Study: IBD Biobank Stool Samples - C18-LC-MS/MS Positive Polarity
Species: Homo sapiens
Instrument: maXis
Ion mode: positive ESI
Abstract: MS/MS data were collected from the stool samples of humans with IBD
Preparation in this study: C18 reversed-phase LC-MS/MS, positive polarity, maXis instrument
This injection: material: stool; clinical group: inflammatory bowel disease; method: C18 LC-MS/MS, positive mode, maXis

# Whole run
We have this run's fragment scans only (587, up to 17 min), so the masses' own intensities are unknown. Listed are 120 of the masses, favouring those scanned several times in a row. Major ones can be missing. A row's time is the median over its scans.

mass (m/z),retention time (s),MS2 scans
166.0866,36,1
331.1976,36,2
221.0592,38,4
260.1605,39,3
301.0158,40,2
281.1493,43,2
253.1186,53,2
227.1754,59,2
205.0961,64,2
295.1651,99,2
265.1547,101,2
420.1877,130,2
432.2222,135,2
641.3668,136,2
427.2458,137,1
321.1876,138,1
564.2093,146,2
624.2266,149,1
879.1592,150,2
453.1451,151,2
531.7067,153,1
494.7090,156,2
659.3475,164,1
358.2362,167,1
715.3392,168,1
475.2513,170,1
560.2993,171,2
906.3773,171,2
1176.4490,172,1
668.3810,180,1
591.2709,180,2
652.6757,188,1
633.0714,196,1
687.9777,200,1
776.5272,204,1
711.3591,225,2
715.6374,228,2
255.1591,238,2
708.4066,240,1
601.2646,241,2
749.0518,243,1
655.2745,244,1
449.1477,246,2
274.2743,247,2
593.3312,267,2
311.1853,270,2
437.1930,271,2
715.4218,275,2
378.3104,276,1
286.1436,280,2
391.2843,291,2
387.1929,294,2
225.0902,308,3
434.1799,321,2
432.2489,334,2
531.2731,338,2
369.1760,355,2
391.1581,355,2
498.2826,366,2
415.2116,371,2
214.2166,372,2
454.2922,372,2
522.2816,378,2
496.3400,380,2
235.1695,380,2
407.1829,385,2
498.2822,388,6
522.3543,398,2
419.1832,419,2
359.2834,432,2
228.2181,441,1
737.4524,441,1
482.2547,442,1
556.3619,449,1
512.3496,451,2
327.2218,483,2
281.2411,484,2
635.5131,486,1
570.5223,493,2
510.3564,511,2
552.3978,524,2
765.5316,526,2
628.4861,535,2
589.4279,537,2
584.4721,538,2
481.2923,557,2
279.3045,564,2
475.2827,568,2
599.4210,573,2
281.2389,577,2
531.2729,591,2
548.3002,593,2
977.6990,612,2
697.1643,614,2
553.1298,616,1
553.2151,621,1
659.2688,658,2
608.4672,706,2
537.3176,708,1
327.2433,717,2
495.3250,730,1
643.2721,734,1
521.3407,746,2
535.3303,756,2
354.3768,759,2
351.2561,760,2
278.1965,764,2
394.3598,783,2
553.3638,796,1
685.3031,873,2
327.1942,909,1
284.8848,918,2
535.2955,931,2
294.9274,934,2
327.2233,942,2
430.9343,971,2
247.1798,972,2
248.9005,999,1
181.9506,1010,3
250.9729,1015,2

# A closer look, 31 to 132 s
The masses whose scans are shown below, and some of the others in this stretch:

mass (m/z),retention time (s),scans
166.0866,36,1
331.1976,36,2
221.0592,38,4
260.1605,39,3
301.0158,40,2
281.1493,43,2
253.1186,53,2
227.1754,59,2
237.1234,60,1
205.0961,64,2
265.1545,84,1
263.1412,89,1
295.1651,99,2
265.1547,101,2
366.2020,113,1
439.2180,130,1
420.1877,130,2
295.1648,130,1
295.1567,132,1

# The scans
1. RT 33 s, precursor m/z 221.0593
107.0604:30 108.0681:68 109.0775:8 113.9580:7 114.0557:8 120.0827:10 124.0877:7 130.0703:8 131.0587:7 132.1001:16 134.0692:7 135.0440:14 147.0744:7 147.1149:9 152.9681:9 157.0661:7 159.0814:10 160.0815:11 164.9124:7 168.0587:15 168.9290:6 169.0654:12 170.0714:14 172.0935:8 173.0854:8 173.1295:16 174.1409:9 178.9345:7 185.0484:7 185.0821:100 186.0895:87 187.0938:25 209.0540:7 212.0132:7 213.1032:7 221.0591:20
C10H10ClN4+; most likely C10H9ClN4 as [M+H]+. No structure assigned. A better scan would help confirm this. (p = 0.91).
Chance of each structure for C10H9ClN4 [M+H]+:
  4-N-(6-chloropyridazin-3-yl)benzene-1,4-diamine, Nc1ccc(Nc2ccc(Cl)nn2)cc1: 26%
  4-N-(5-chloropyrimidin-2-yl)benzene-1,4-diamine, Nc1ccc(Nc2ncc(Cl)cn2)cc1: 4%
  Nc1ccc(Nc2nccc(Cl)n2)cc1 (in silico): 3%
  other: 67%
Peaks:
  221.0591 C10H10ClN4+ (precursor)
  186.0895 C10H10N4+•
  185.0821 C10H9N4+ loss of HCl
  170.0714 C10H8N3+ loss of H2ClN
  108.0681 C6H8N2+•
  107.0604 C6H7N2+

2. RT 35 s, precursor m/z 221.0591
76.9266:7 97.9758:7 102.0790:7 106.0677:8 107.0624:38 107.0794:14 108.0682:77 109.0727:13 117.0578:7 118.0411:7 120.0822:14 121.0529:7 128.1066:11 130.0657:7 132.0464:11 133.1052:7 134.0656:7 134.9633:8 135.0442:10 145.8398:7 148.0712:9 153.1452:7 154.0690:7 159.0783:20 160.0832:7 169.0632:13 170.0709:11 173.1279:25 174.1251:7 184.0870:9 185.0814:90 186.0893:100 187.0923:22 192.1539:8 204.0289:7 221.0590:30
Best ion formula, uncertain: C10H10ClN4+. (p = 0.55).
Peaks:
  221.0590 C10H10ClN4+ (precursor)
  186.0893 C10H10N4+•
  185.0814 C10H9N4+ loss of HCl
  170.0709 C10H8N3+ loss of H2ClN
  169.0632 C10H7N3+•
  159.0783 C9H9N3+•
  130.0657 C9H8N+ loss of CH2ClN3
  108.0682 C6H8N2+•

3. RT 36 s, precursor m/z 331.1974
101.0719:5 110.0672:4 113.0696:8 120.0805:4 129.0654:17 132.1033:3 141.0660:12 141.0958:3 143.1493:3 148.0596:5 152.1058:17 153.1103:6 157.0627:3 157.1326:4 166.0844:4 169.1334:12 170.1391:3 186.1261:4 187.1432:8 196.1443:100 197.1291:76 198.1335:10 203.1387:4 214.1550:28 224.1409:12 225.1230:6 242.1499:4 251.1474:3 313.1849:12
C14H27N4O5+; most likely C14H26N4O5 as [M+H]+. No structure assigned. (p = 0.95).
Chance of each structure for C14H26N4O5 [M+H]+:
  Gln-Leu-Ala, CC(C)CC(NC(=O)C(N)CCC(N)=O)C(=O)NC(C)C(=O)O: 45%
  Gln-Ile-Ala, CCC(C)C(NC(=O)C(N)CCC(N)=O)C(=O)NC(C)C(=O)O: 11%
  other: 44%
Peaks:
  313.1849 C14H25N4O4+ loss of H2O
  242.1499 C11H20N3O3+ loss of C3H7NO2
  225.1230 C11H17N2O3+
  214.1550 C10H20N3O2+
  203.1387 C9H19N2O3+
  197.1291 C10H17N2O2+
  196.1443 C10H18N3O+
  187.1432 C9H19N2O2+
  169.1334 C9H17N2O+
  157.1326 C8H17N2O+
  152.1058 C9H14NO+
  148.0596 C5H10NO4+
  141.0660 C6H9N2O2+
  129.0654 C5H9N2O2+
  120.0805 C8H10N+
  113.0696 C5H9N2O+

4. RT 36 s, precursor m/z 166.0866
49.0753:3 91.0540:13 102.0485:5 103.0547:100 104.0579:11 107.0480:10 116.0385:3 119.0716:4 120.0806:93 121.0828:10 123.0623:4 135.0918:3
C9H12NO2+; most likely C9H11NO2 as [M+H]+. No structure assigned. A better scan would help confirm this. (p = 0.77).
Peaks:
  120.0806 C8H10N+ loss of CH2O2
  107.0480 C7H7O+ loss of C2H5NO
  103.0547 C8H7+ loss of CH5NO2
  91.0540 C7H7+ loss of C2H5NO2

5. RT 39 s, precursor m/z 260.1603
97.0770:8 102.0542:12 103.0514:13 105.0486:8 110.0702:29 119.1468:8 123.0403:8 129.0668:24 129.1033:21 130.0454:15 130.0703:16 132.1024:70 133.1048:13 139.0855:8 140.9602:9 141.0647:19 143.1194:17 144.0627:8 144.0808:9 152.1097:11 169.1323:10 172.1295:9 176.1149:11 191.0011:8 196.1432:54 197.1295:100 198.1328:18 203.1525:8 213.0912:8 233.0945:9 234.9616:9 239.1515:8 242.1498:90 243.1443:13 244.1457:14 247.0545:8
Ion formula C11H22N3O4+; adduct and structure open. (p = 0.92).
Chance of each structure for C11H18N2O4 [M+NH4]+:
  PyroglutamylIsoleucine, CCC(C)C(NC(=O)C1CCC(=O)N1)C(=O)O: 23%
  other: 77%
Peaks:
  242.1498 C11H20N3O3+ loss of H2O
  196.1432 C10H18N3O+ loss of CH2O2 + H2O
  169.1323 C9H17N2O+ loss of C2H5NO3
  144.0808 C10H10N+
  141.0647 C6H9N2O2+
  139.0855 C7H11N2O+
  132.1024 C6H14NO2+
  123.0403 C2H7N2O4+
  110.0702 C5H8N3+
  102.0542 C4H8NO2+

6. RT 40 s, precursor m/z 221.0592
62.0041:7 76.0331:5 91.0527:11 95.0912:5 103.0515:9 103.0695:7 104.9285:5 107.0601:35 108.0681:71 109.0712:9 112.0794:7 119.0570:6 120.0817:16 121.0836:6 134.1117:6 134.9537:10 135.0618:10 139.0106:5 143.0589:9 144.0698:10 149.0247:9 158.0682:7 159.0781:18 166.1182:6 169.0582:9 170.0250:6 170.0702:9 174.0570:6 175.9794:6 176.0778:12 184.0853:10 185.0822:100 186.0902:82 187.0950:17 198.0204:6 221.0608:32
C10H10ClN4+; most likely C10H9ClN4 as [M+H]+. No structure assigned. (p = 0.76).
Chance of each structure for C10H9ClN4 [M+H]+:
  4-N-(6-chloropyridazin-3-yl)benzene-1,4-diamine, Nc1ccc(Nc2ccc(Cl)nn2)cc1: 22%
  other: 78%
Peaks:
  186.0902 C10H10N4+•
  185.0822 C10H9N4+ loss of HCl
  170.0702 C10H8N3+ loss of H2ClN
  159.0781 C9H9N3+•
  143.0589 C9H7N2+ loss of CH3ClN2
  108.0681 C6H8N2+•
  107.0601 C6H7N2+
  91.0527 C7H7+

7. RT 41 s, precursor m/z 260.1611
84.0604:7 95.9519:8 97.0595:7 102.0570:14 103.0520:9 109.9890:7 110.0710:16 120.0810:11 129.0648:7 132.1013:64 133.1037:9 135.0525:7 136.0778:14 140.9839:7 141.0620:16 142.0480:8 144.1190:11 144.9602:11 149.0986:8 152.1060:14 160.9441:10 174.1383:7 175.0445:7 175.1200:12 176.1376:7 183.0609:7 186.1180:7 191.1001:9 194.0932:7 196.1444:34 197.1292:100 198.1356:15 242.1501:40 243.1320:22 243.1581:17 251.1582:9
Best ion formula, uncertain: C11H22N3O4+. (p = 0.53).
Chance of each structure for C11H18N2O4 [M+NH4]+:
  Pyroglutamylleucine, CC(C)CC(NC(=O)C1CCC(=O)N1)C(=O)O: 10%
  PyroglutamylIsoleucine, CCC(C)C(NC(=O)C1CCC(=O)N1)C(=O)O: 3%
  other: 87%
Peaks:
  243.1320 C11H19N2O4+ loss of NH3
  242.1501 C11H20N3O3+ loss of H2O
  197.1292 C10H17N2O2+ loss of CH5NO2
  196.1444 C10H18N3O+ loss of CH2O2 + H2O
  176.1376 C7H18N3O2+ loss of C4H4O2
  152.1060 C9H14NO+
  132.1013 C6H14NO2+
  129.0648 C5H9N2O2+
  120.0810 C8H10N+
  110.0710 C5H8N3+

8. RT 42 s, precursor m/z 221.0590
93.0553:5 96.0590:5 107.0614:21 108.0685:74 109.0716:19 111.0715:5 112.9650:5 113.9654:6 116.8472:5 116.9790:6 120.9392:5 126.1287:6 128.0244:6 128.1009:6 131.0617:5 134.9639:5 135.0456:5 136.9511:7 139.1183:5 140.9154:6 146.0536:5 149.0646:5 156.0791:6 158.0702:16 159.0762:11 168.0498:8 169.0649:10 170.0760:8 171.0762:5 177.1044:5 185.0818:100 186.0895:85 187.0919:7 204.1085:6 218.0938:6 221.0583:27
C10H10ClN4+; most likely C10H9ClN4 as [M+H]+. No structure assigned. A better scan would help confirm this. (p = 0.89).
Chance of each structure for C10H9ClN4 [M+H]+:
  4-N-(6-chloropyridazin-3-yl)benzene-1,4-diamine, Nc1ccc(Nc2ccc(Cl)nn2)cc1: 26%
  4-N-(5-chloropyrimidin-2-yl)benzene-1,4-diamine, Nc1ccc(Nc2ncc(Cl)cn2)cc1: 4%
  Nc1ccc(Nc2nccc(Cl)n2)cc1 (in silico): 3%
  other: 67%
Peaks:
  221.0583 C10H10ClN4+ (precursor)
  186.0895 C10H10N4+•
  185.0818 C10H9N4+ loss of HCl
  158.0702 C9H8N3+ loss of CH2ClN
  108.0685 C6H8N2+•

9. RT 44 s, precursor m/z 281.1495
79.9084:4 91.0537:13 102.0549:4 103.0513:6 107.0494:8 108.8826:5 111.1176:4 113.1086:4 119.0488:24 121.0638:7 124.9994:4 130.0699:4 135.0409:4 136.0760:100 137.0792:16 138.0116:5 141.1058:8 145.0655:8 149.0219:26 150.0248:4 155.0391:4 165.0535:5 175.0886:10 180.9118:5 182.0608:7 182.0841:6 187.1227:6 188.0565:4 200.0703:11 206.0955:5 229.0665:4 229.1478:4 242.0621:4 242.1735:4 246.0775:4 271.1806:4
C14H21N2O4+; most likely C14H20N2O4 as [M+H]+. No structure assigned. (p = 0.85). Class: Carboxylic acids and derivatives.
Chance of each structure for C14H20N2O4 [M+H]+:
  CCCC(NC(=O)C(N)Cc1ccc(O)cc1)C(=O)O (in silico): 5%
  CCCC(N)C(=O)NC(Cc1ccc(O)cc1)C(=O)O: 5%
  CC(C)(CN)C(=O)NC(Cc1ccc(O)cc1)C(=O)O: 4%
  Tyrosyl-Valine, CC(C)C(NC(=O)C(N)Cc1ccc(O)cc1)C(=O)O: 3%
  other: 83%
Peaks:
  200.0703 C12H10NO2+
  187.1227 C12H15N2+ loss of C2H6O4
  182.0608 C12H8NO+
  165.0535 C9H9O3+
  149.0219 C8H5O3+
  145.0655 C10H9O+
  136.0760 C8H10NO+
  121.0638 C8H9O+
  119.0488 C8H7O+
  111.1176 C8H15+
  107.0494 C7H7O+
  102.0549 C4H8NO2+
  91.0537 C7H7+

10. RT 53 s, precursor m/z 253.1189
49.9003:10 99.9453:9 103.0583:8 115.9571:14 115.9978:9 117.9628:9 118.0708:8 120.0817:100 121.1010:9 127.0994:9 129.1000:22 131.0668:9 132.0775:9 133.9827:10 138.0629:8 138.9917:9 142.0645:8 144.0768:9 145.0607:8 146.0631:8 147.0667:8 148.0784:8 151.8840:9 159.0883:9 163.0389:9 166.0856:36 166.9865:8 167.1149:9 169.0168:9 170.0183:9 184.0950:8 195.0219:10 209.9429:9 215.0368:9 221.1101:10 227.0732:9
Best ion formula, uncertain: C12H17N2O4+. A better scan would help confirm this.

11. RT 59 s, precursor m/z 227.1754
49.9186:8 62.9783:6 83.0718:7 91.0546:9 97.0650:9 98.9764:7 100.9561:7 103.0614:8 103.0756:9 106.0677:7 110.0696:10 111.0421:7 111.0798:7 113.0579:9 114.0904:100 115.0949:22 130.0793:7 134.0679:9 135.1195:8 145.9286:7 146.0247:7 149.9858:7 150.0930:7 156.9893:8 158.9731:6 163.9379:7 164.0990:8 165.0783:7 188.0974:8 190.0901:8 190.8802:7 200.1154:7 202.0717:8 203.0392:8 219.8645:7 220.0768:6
Best ion formula, uncertain: C12H23N2O2+. (p = 0.55).
Peaks:
  114.0904 C6H12NO+
  111.0798 C7H11O+
  103.0756 C5H11O2+
  97.0650 C6H9O+
  91.0546 C7H7+

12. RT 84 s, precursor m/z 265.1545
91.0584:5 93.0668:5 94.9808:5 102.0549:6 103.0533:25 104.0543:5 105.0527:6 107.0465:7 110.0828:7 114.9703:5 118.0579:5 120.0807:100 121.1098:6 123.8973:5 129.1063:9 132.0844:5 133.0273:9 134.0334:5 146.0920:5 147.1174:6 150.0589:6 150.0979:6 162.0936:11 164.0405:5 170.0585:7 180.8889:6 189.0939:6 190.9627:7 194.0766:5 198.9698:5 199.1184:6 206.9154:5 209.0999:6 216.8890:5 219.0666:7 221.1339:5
C14H21N2O3+; most likely C14H20N2O3 as [M+H]+. No structure assigned. (p = 0.91). Class: Carboxylic acids and derivatives.
Peaks:
  170.0585 C11H8NO+
  147.1174 C11H15+
  133.0273 C8H5O2+
  120.0807 C8H10N+
  103.0533 C8H7+
  102.0549 C4H8NO2+
  93.0668 C2H9N2O2+

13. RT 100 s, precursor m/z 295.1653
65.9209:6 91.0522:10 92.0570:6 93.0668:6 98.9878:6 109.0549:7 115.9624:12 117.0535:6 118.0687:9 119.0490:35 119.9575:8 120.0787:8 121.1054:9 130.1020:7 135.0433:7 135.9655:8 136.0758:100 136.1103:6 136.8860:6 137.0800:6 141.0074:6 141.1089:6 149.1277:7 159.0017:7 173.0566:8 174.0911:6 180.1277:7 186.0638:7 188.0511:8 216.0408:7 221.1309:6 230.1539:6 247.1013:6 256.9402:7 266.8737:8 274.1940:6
C15H23N2O4+; most likely C15H22N2O4 as [M+H]+. No structure assigned. (p = 0.88). Class: Carboxylic acids and derivatives.
Peaks:
  174.0911 C11H12NO+
  149.1277 C6H17N2O2+
  136.0758 C8H10NO+
  135.0433 C8H7O2+
  119.0490 C8H7O+
  117.0535 C5H9O3+
  93.0668 C2H9N2O2+

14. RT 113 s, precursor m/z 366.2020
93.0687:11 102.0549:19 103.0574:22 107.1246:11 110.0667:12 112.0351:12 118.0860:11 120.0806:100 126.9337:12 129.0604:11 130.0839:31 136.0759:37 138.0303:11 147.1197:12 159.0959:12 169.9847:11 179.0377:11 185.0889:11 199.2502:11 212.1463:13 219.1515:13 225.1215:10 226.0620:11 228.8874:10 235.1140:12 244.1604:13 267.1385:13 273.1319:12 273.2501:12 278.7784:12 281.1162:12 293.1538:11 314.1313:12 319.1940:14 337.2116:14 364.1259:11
Best ion formula, uncertain: C18H28N3O5+.

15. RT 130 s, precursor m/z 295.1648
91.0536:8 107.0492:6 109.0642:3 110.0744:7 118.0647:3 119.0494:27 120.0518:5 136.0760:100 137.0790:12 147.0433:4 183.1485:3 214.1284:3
H-Tyr-Leu-OH, CC(C)CC(NC(=O)C(N)Cc1ccc(O)cc1)C(=O)O or a close isomer (C15H22N2O4, [M+H]+). (p = 0.90). Class: Carboxylic acids and derivatives.
Chance of each structure for C15H22N2O4 [M+H]+:
  H-Tyr-Leu-OH, CC(C)CC(NC(=O)C(N)Cc1ccc(O)cc1)C(=O)O: 38%
  H-Tyr-Ile-OH, CCC(C)C(NC(=O)C(N)Cc1ccc(O)cc1)C(=O)O: 9%
  other: 53%
Peaks:
  136.0760 C8H10NO+
  119.0494 C8H7O+
  107.0492 C7H7O+
  91.0536 C7H7+

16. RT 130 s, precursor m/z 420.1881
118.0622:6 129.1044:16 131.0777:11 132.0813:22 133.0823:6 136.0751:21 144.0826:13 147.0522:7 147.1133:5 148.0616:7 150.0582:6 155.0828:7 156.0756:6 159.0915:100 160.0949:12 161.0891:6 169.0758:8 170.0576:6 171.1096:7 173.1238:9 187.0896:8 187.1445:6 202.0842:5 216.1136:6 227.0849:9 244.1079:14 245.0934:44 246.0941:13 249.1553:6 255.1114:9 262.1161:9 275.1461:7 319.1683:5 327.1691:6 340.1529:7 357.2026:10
Best ion formula, uncertain: C19H26N5O6+. (p = 0.56).
Peaks:
  262.1161 C13H16N3O3+
  255.1114 C15H15N2O2+
  249.1553 C9H21N4O4+
  244.1079 C13H14N3O2+
  187.1445 C9H19N2O2+
  169.0758 C11H9N2+
  159.0915 C10H11N2+
  156.0756 C6H10N3O2+
  148.0616 C6H6N5+
  147.1133 C6H15N2O2+
  136.0751 C8H10NO+
  132.0813 C9H10N+

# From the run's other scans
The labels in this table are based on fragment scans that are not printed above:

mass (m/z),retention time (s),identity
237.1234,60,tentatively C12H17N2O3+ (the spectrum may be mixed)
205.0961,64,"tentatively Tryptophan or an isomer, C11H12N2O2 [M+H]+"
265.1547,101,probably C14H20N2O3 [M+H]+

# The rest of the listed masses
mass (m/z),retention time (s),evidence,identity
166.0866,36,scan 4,probably C9H11NO2 [M+H]+
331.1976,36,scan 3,probably C14H26N4O5 [M+H]+
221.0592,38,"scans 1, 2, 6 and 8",probably C10H9ClN4 [M+H]+
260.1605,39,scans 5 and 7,C11H22N3O4+
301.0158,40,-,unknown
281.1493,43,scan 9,probably C14H20N2O4 [M+H]+
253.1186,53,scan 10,tentatively C12H17N2O4+
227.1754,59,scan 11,tentatively C12H23N2O2+
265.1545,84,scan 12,probably C14H20N2O3 [M+H]+
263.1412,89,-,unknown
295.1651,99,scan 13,probably C15H22N2O4 [M+H]+
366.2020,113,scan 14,tentatively C18H28N3O5+
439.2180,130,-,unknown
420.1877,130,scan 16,tentatively C19H26N5O6+
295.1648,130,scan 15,"H-Tyr-Leu-OH or an isomer, C15H22N2O4 [M+H]+"
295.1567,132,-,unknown